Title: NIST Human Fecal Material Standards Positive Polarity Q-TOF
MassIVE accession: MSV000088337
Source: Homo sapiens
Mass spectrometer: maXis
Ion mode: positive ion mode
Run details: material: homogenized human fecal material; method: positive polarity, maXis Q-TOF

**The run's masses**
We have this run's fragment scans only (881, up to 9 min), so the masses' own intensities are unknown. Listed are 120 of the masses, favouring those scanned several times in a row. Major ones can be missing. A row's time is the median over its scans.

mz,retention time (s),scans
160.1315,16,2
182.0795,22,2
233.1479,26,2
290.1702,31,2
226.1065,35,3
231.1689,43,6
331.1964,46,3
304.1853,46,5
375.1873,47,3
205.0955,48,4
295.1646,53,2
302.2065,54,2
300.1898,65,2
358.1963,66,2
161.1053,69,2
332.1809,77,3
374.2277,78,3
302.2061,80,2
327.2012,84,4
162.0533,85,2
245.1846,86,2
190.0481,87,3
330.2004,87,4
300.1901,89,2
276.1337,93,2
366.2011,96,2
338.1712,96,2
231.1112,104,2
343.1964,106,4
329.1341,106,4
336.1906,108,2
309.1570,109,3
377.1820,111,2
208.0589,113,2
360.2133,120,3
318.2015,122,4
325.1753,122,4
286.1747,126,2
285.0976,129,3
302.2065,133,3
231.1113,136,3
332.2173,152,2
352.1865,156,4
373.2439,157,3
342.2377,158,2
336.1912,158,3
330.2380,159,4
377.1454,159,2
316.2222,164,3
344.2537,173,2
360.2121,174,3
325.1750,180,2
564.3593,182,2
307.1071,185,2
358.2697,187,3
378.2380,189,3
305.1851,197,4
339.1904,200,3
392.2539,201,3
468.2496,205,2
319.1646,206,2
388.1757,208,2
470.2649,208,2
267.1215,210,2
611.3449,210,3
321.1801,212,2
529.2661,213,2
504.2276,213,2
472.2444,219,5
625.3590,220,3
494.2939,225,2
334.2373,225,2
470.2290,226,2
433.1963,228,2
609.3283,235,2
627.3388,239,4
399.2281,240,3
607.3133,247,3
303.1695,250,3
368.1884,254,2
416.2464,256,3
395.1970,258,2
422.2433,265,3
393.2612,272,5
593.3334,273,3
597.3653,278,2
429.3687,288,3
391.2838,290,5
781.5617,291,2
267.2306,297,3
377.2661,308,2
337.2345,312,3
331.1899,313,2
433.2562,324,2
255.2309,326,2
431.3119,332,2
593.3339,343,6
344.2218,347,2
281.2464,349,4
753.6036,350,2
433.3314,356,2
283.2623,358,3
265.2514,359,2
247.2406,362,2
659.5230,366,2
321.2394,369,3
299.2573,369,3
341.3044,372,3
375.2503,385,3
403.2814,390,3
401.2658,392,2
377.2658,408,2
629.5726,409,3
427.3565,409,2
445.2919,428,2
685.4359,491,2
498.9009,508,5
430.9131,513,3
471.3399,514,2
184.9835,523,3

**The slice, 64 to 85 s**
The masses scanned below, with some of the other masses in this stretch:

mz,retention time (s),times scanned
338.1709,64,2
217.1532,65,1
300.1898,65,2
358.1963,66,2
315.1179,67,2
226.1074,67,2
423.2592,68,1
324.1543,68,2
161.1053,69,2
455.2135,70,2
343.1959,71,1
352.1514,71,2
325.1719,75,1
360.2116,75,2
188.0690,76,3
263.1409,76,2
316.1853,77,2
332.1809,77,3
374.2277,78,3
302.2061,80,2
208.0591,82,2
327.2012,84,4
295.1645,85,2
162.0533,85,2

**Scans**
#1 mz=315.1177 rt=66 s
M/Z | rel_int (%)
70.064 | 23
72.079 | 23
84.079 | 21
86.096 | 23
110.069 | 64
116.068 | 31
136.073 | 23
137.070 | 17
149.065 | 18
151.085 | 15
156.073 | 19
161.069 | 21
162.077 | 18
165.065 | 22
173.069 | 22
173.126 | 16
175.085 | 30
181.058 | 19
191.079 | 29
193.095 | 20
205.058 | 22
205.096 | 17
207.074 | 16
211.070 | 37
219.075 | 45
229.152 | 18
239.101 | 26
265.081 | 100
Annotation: C13H19N2O7+; most likely C13H18N2O7 as [M+H]+. No structure assigned. Estimated probability 0.93.
Annotated peaks: 70.064 = C4H8N+; 72.079 = C4H10N+; 84.079 = C5H10N+; 86.096 = C5H12N+; 116.068 = C5H10NO2+; 136.073 = C8H10NO+; 137.070 = C7H9N2O+; 151.085 = C8H11N2O+; 161.069 = C9H9N2O+; 162.077 = C9H10N2O+•; 165.065 = C8H9N2O2+; 173.069 = C10H9N2O+; 175.085 = C10H11N2O+; 181.058 = C8H9N2O3+; 191.079 = C10H11N2O2+; 193.095 = C10H13N2O2+; 205.058 = C10H9N2O3+; 205.096 = C11H13N2O2+; 207.074 = C10H11N2O3+; 211.070 = C9H11N2O4+; 219.075 = C11H11N2O3+; 239.101 = C11H15N2O4+ (C2H4O3 lost)

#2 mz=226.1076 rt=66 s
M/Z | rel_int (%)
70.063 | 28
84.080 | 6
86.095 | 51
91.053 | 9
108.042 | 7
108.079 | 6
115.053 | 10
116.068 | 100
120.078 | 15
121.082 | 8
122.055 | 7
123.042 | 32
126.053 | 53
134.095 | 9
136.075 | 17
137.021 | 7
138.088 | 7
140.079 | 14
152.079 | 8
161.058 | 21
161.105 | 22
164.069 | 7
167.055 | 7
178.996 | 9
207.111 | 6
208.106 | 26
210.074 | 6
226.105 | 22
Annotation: Tentative composition C11H16NO4+. Estimated probability 0.70.
Annotated peaks: 70.063 = C4H8N+; 84.080 = C5H10N+; 86.095 = C5H12N+; 91.053 = C7H7+; 108.042 = C6H6NO+; 108.079 = C7H10N+; 115.053 = C9H7+; 116.068 = C5H10NO2+; 123.042 = C7H7O2+; 126.053 = C6H8NO2+; 134.095 = C9H12N+ (C2H4O4 lost); 136.075 = C8H10NO+ (C3H6O3 lost); 137.021 = C7H5O3+ (C4H11NO lost); 161.058 = C10H9O2+; 164.069 = C9H10NO2+ (C2H6O2 lost); 210.074 = C10H12NO4+ (CH4 lost); 226.105 = C11H16NO4+ precursor

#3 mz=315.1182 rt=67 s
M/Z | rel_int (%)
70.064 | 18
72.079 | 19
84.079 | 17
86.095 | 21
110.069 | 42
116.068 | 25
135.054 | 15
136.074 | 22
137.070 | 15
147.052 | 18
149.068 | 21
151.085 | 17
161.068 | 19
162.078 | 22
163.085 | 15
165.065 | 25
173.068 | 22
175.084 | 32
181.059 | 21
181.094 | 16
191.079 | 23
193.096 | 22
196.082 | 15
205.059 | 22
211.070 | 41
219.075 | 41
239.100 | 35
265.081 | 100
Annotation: C13H19N2O7+; most likely C13H18N2O7 as [M+H]+. No structure assigned. Estimated probability 0.94. Class: Carboxylic acids and derivatives.
Annotated peaks: 70.064 = C4H8N+; 72.079 = C4H10N+; 84.079 = C5H10N+; 86.095 = C5H12N+; 135.054 = C7H7N2O+; 136.074 = C8H10NO+; 137.070 = C7H9N2O+; 151.085 = C8H11N2O+; 161.068 = C9H9N2O+; 162.078 = C9H10N2O+•; 163.085 = C9H11N2O+; 165.065 = C8H9N2O2+; 173.068 = C10H9N2O+; 175.084 = C10H11N2O+; 181.059 = C8H9N2O3+; 181.094 = C9H13N2O2+; 191.079 = C10H11N2O2+; 193.096 = C10H13N2O2+; 196.082 = C9H12N2O3+•; 205.059 = C10H9N2O3+; 211.070 = C9H11N2O4+; 219.075 = C11H11N2O3+; 239.100 = C11H15N2O4+ (C2H4O3 lost)

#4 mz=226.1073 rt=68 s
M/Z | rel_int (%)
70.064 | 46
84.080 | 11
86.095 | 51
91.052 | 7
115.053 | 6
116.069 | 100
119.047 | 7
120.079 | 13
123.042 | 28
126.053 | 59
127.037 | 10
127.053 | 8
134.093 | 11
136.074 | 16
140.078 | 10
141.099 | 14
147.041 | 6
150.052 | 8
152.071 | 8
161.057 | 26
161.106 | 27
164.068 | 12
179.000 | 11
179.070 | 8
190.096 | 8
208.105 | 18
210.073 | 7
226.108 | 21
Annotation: Tentative composition C11H16NO4+. Estimated probability 0.70.
Annotated peaks: 70.064 = C4H8N+; 84.080 = C5H10N+; 86.095 = C5H12N+; 91.052 = C7H7+; 115.053 = C9H7+; 116.069 = C5H10NO2+; 119.047 = C8H7O+; 123.042 = C7H7O2+; 126.053 = C6H8NO2+; 127.037 = C6H7O3+ (C5H9NO lost); 136.074 = C8H10NO+ (C3H6O3 lost); 161.057 = C10H9O2+; 164.068 = C9H10NO2+ (C2H6O2 lost); 210.073 = C10H12NO4+ (CH4 lost)

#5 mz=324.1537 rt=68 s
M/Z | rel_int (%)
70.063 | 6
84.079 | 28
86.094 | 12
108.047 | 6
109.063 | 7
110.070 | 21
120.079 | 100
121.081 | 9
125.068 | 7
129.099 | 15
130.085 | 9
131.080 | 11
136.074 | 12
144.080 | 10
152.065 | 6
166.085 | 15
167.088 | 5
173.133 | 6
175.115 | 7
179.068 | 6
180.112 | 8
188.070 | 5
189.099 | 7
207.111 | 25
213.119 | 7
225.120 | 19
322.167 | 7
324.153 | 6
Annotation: C15H22N3O5+; most likely C15H21N3O5 as [M+H]+. No structure assigned. A better scan would help confirm this. Estimated probability 0.90.
Annotated peaks: 70.063 = C4H8N+; 84.079 = C5H10N+; 86.094 = C5H12N+; 109.063 = C7H9O+; 110.070 = C5H8N3+; 129.099 = C6H13N2O+; 130.085 = C6H12NO2+; 131.080 = C5H11N2O2+; 136.074 = C8H10NO+; 144.080 = C10H10N+; 152.065 = C3H10N3O4+; 166.085 = C9H12NO2+; 179.068 = C10H11O3+; 180.112 = C9H14N3O+; 188.070 = C11H10NO2+; 189.099 = C11H13N2O+; 207.111 = C11H15N2O2+; 213.119 = C10H17N2O3+; 225.120 = C11H17N2O3+ (C4H5NO2 lost); 324.153 = C15H22N3O5+ precursor
Structure candidates for C15H21N3O5 [M+H]+, most likely first: Ser-Phe-Ala, CC(NC(=O)C(Cc1ccccc1)NC(=O)C(N)CO)C(=O)O (6%); Ser-Ala-Phe, CC(NC(=O)C(N)CO)C(=O)NC(Cc1ccccc1)C(=O)O (5%); not listed (89%)

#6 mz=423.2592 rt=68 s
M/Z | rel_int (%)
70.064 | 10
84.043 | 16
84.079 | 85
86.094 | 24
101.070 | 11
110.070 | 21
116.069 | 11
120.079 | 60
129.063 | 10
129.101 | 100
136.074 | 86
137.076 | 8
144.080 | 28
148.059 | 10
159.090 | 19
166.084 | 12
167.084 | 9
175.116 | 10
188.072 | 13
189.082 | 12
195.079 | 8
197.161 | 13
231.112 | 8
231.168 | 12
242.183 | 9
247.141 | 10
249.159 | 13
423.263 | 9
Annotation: Tentative composition C21H35N4O5+. Estimated probability 0.56.
Annotated peaks: 70.064 = C4H8N+; 84.043 = C4H6NO+; 84.079 = C5H10N+; 86.094 = C5H12N+; 101.070 = C4H9N2O+; 110.070 = C5H8N3+; 116.069 = C5H10NO2+; 129.101 = C6H13N2O+; 136.074 = C8H10NO+; 144.080 = C10H10N+; 148.059 = C5H10NO4+; 159.090 = C10H11N2+; 166.084 = C9H12NO2+; 167.084 = C13H11+; 175.116 = C6H15N4O2+; 195.079 = C14H11O+; 197.161 = C11H21N2O+; 231.168 = C11H23N2O3+; 242.183 = C12H24N3O2+; 247.141 = C14H19N2O2+; 249.159 = C19H21+
Structure candidates for C21H34N4O5 [M+H]+, most likely first: Tyr-Lys-Ile, CCC(C)C(NC(=O)C(CCCCN)NC(=O)C(N)Cc1ccc(O)cc1)C(=O)O (10%); Lys-Tyr-Ile, CCC(C)C(NC(=O)C(Cc1ccc(O)cc1)NC(=O)C(N)CCCCN)C(=O)O (9%); Tyr-Lys-Leu, CC(C)CC(NC(=O)C(CCCCN)NC(=O)C(N)Cc1ccc(O)cc1)C(=O)O (6%); tyrosylleucyllysine, CC(C)CC(NC(=O)C(N)Cc1ccc(O)cc1)C(=O)NC(CCCCN)C(=O)O (5%); Leu-Lys-Tyr, CC(C)CC(N)C(=O)NC(CCCCN)C(=O)NC(Cc1ccc(O)cc1)C(=O)O (3%); not listed (67%)

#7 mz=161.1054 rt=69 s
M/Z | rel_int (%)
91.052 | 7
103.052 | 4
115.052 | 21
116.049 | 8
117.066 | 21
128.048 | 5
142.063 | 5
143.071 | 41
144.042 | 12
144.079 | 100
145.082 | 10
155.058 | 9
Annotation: Likely Tryptamine, NCCc1c[nH]c2ccccc12 (C10H12N2, [M+H]+). Estimated probability 0.82. Class: Indoles and derivatives.
Annotated peaks: 91.052 = C7H7+ (C3H6N2 lost); 103.052 = C8H7+ (C2H6N2 lost); 115.052 = C9H7+ (CH6N2 lost); 116.049 = C8H6N+ (C2H7N lost); 143.071 = C10H9N+•; 144.079 = C10H10N+ (NH3 lost)
Structure candidates for C10H12N2 [M+H]+, most likely first: Tryptamine, NCCc1c[nH]c2ccccc12 (82%); not listed (18%)

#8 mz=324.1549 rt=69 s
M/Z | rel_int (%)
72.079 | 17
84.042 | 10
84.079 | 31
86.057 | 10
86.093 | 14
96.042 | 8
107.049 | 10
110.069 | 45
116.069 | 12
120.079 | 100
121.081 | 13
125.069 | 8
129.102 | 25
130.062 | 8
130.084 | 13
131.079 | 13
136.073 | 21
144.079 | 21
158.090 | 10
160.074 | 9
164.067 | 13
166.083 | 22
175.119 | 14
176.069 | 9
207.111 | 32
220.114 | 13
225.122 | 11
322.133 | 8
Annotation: Tentatively Ala-Phe-Ser, CC(N)C(=O)NC(Cc1ccccc1)C(=O)NC(CO)C(=O)O or a related isomer (C15H21N3O5, [M+H]+). Estimated probability 0.50.
Annotated peaks: 72.079 = C4H10N+; 84.042 = C4H6NO+; 84.079 = C5H10N+; 107.049 = C7H7O+; 110.069 = C5H8N3+; 116.069 = C5H10NO2+; 125.069 = C6H9N2O+; 129.102 = C6H13N2O+; 130.084 = C6H12NO2+; 131.079 = C5H11N2O2+; 136.073 = C8H10NO+; 144.079 = C10H10N+; 158.090 = C6H12N3O2+; 160.074 = C10H10NO+; 176.069 = C10H10NO2+; 207.111 = C11H15N2O2+; 225.122 = C11H17N2O3+ (C4H5NO2 lost)

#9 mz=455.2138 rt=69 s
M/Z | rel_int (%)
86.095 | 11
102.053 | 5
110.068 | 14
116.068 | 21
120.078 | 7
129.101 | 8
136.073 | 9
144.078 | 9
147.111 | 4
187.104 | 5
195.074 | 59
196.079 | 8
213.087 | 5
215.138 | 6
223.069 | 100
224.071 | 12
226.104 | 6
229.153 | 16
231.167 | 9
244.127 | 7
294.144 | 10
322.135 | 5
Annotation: Fragments with one fitting formula: 116.068 C5H10NO2+, 86.095 C5H12N+.

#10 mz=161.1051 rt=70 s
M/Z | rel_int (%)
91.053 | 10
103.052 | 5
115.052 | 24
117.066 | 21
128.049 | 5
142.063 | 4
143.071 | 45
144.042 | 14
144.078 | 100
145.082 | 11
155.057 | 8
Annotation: Neutral losses: NH3 to 144.078. Fragments with one fitting formula: 91.053 C7H7+.

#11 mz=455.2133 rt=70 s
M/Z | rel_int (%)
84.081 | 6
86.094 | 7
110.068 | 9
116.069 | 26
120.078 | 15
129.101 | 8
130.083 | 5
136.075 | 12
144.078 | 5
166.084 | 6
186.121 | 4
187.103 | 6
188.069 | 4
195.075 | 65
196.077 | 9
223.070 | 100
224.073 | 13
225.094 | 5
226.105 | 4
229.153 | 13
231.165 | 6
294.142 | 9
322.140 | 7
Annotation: Tentative composition C20H31N4O8+. This spectrum alone may not be enough to confirm it. Estimated probability 0.64.
Annotated peaks: 84.081 = C5H10N+; 86.094 = C5H12N+; 116.069 = C5H10NO2+; 129.101 = C6H13N2O+; 136.075 = C8H10NO+; 144.078 = C10H10N+; 166.084 = C9H12NO2+; 186.121 = C8H16N3O2+; 188.069 = C11H10NO2+; 195.075 = C9H11N2O3+; 223.070 = C10H11N2O4+; 225.094 = C8H17O7+; 226.105 = C11H16NO4+; 229.153 = C11H21N2O3+; 294.142 = C14H20N3O4+

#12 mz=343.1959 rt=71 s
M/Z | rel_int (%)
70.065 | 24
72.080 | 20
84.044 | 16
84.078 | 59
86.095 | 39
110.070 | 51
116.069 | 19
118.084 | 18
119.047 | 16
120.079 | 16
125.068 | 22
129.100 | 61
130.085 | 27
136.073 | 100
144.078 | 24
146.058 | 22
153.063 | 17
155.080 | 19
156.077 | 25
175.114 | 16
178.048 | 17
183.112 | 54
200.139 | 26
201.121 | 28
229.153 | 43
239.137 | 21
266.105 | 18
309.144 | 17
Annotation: Tentative composition C15H27N4O5+. This spectrum alone may not be enough to confirm it. Estimated probability 0.65.
Annotated peaks: 70.065 = C4H8N+; 72.080 = C4H10N+; 84.044 = C4H6NO+; 86.095 = C5H12N+; 110.070 = C5H8N3+; 116.069 = C5H10NO2+; 118.084 = C5H12NO2+; 119.047 = C8H7O+; 125.068 = C6H9N2O+; 129.100 = C6H13N2O+; 130.085 = C6H12NO2+; 136.073 = C8H10NO+; 144.078 = C10H10N+; 146.058 = C9H8NO+; 153.063 = C7H9N2O2+; 155.080 = C7H11N2O2+; 178.048 = C9H8NO3+; 183.112 = C9H15N2O2+; 201.121 = C9H17N2O3+; 229.153 = C11H21N2O3+; 239.137 = C12H19N2O3+

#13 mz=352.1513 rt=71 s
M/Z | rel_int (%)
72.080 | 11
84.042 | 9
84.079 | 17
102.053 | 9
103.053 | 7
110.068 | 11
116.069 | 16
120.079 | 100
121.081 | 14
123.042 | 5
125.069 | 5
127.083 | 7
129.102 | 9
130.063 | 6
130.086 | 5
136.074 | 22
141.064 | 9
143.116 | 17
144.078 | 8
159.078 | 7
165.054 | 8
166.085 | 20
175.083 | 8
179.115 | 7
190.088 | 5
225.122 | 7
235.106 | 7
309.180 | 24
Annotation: Fragments with one fitting formula: 130.086 C6H12NO2+, 130.063 C9H8N+, 116.069 C5H10NO2+, 103.053 C8H7+, 102.053 C4H8NO2+, 84.079 C5H10N+, 72.080 C4H10N+. Possible markers: 84.079 (lysine or pipecolate immonium).

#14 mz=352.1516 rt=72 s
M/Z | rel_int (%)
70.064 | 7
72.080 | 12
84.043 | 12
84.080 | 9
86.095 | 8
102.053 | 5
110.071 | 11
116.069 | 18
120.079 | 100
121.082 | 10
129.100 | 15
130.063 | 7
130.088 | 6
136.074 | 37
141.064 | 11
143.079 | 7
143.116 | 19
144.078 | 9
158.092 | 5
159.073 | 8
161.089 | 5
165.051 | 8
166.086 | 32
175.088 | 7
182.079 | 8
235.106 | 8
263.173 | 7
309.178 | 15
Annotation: Fragments with one fitting formula: 166.086 C9H12NO2+, 130.063 C9H8N+, 116.069 C5H10NO2+, 102.053 C4H8NO2+, 86.095 C5H12N+, 84.080 C5H10N+, 72.080 C4H10N+, 70.064 C4H8N+.

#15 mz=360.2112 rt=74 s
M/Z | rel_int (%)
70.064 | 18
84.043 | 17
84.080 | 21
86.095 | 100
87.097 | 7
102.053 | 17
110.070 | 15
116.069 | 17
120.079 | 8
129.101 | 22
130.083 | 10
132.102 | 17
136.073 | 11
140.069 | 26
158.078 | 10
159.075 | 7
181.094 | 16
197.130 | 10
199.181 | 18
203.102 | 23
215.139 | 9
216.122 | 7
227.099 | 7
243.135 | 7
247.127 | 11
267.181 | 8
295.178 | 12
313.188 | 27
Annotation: C16H30N3O6+; most likely C16H29N3O6 as [M+H]+. No structure assigned. Estimated probability 0.73.
Annotated peaks: 70.064 = C4H8N+; 84.043 = C4H6NO+; 84.080 = C5H10N+; 86.095 = C5H12N+; 102.053 = C4H8NO2+; 110.070 = C5H8N3+; 116.069 = C5H10NO2+; 129.101 = C6H13N2O+; 136.073 = C8H10NO+; 140.069 = C7H10NO2+; 159.075 = C6H11N2O3+; 181.094 = C9H13N2O2+; 197.130 = C15H17+; 216.122 = C10H18NO4+; 227.099 = C10H15N2O4+; 247.127 = C10H19N2O5+

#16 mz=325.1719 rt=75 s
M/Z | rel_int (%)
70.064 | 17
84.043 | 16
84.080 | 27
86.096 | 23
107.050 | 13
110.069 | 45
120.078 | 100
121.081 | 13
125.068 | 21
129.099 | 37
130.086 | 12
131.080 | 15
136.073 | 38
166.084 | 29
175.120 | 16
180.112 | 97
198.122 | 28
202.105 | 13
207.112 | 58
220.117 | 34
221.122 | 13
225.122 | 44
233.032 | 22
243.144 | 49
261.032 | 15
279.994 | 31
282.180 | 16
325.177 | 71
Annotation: Fragments with one fitting formula: 130.086 C6H12NO2+, 86.096 C5H12N+, 84.080 C5H10N+, 84.043 C4H6NO+, 70.064 C4H8N+. Possible markers: 86.096 (leucine or isoleucine immonium), 84.080 (lysine or pipecolate immonium), 84.043 (glutamate or glutamine fragment).

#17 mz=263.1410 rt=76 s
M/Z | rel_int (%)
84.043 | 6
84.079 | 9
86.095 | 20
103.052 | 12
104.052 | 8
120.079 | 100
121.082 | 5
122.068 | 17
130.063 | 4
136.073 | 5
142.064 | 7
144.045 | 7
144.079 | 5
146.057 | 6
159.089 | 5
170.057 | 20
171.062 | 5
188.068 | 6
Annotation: Candidate ion formulas, none certain: C11H23N2O3S+, score 0.41. Fragments with one fitting formula: 86.095 C5H12N+, 84.079 C5H10N+. Possible markers: 86.095 (leucine or isoleucine immonium).

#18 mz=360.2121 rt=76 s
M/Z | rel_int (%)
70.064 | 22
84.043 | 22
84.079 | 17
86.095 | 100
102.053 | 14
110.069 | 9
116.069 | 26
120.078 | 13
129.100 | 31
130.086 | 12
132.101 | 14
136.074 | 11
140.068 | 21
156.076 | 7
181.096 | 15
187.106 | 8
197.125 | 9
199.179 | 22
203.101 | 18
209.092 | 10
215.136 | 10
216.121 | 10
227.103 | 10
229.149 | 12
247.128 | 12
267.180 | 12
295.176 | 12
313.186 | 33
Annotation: C16H30N3O6+; most likely C16H29N3O6 as [M+H]+. No structure assigned. Estimated probability 0.72.
Annotated peaks: 70.064 = C4H8N+; 84.043 = C4H6NO+; 84.079 = C5H10N+; 86.095 = C5H12N+; 102.053 = C4H8NO2+; 110.069 = C5H8N3+; 116.069 = C5H10NO2+; 129.100 = C6H13N2O+; 132.101 = C6H14NO2+; 136.074 = C8H10NO+; 140.068 = C7H10NO2+; 156.076 = C6H10N3O2+; 181.096 = C9H13N2O2+; 187.106 = C8H15N2O3+; 197.125 = C10H17N2O2+; 199.179 = C11H23N2O+; 203.101 = C8H15N2O4+; 215.136 = C10H19N2O3+; 216.121 = C10H18NO4+; 267.180 = C15H25NO3+•

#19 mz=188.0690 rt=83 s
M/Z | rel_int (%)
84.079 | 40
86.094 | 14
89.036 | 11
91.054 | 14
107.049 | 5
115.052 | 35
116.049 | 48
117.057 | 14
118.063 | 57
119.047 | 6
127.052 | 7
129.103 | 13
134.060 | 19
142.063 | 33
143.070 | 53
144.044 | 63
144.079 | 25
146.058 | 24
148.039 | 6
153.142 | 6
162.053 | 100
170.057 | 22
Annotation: Composition C11H10NO2+; not identified further. Possibly formed in the source. Estimated probability 1.00.
Annotated peaks: 91.054 = C7H7+ (C4H3NO2 lost); 107.049 = C7H7O+ (C4H3NO lost); 115.052 = C9H7+ (C2H3NO2 lost); 116.049 = C8H6N+ (C3H4O2 lost); 117.057 = C8H7N+•; 118.063 = C8H8N+ (C3H2O2 lost); 119.047 = C8H7O+ (C3H3NO lost); 127.052 = C10H7+ (CH3NO2 lost); 134.060 = C8H8NO+ (C3H2O lost); 142.063 = C10H8N+ (CH2O2 lost); 144.044 = C9H6NO+ (C2H4O lost); 144.079 = C10H10N+ (CO2 lost); 146.058 = C9H8NO+ (C2H2O lost); 162.053 = C9H8NO2+ (C2H2 lost); 170.057 = C11H8NO+ (H2O lost)

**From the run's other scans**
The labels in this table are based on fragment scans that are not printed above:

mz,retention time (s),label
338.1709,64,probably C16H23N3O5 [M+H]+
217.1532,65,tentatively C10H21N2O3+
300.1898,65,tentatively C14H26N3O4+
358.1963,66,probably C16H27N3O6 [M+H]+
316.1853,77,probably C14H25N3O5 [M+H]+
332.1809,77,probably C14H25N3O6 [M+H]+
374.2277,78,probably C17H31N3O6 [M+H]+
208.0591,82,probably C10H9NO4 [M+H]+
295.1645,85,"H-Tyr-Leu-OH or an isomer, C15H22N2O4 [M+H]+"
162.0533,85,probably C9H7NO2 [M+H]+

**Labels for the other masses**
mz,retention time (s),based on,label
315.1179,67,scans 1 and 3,probably C13H18N2O7 [M+H]+
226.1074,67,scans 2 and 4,tentatively C11H16NO4+
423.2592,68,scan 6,tentatively C21H35N4O5+
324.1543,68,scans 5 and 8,"tentatively Ala-Phe-Ser or an isomer, C15H21N3O5 [M+H]+"
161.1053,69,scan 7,"likely Tryptamine, C10H12N2 [M+H]+"
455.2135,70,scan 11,tentatively C20H31N4O8+
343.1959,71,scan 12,tentatively C15H27N4O5+
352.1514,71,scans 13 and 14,unknown
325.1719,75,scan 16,unknown
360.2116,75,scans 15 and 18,probably C16H29N3O6 [M+H]+
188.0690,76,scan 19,C11H10NO2+
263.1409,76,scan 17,unknown
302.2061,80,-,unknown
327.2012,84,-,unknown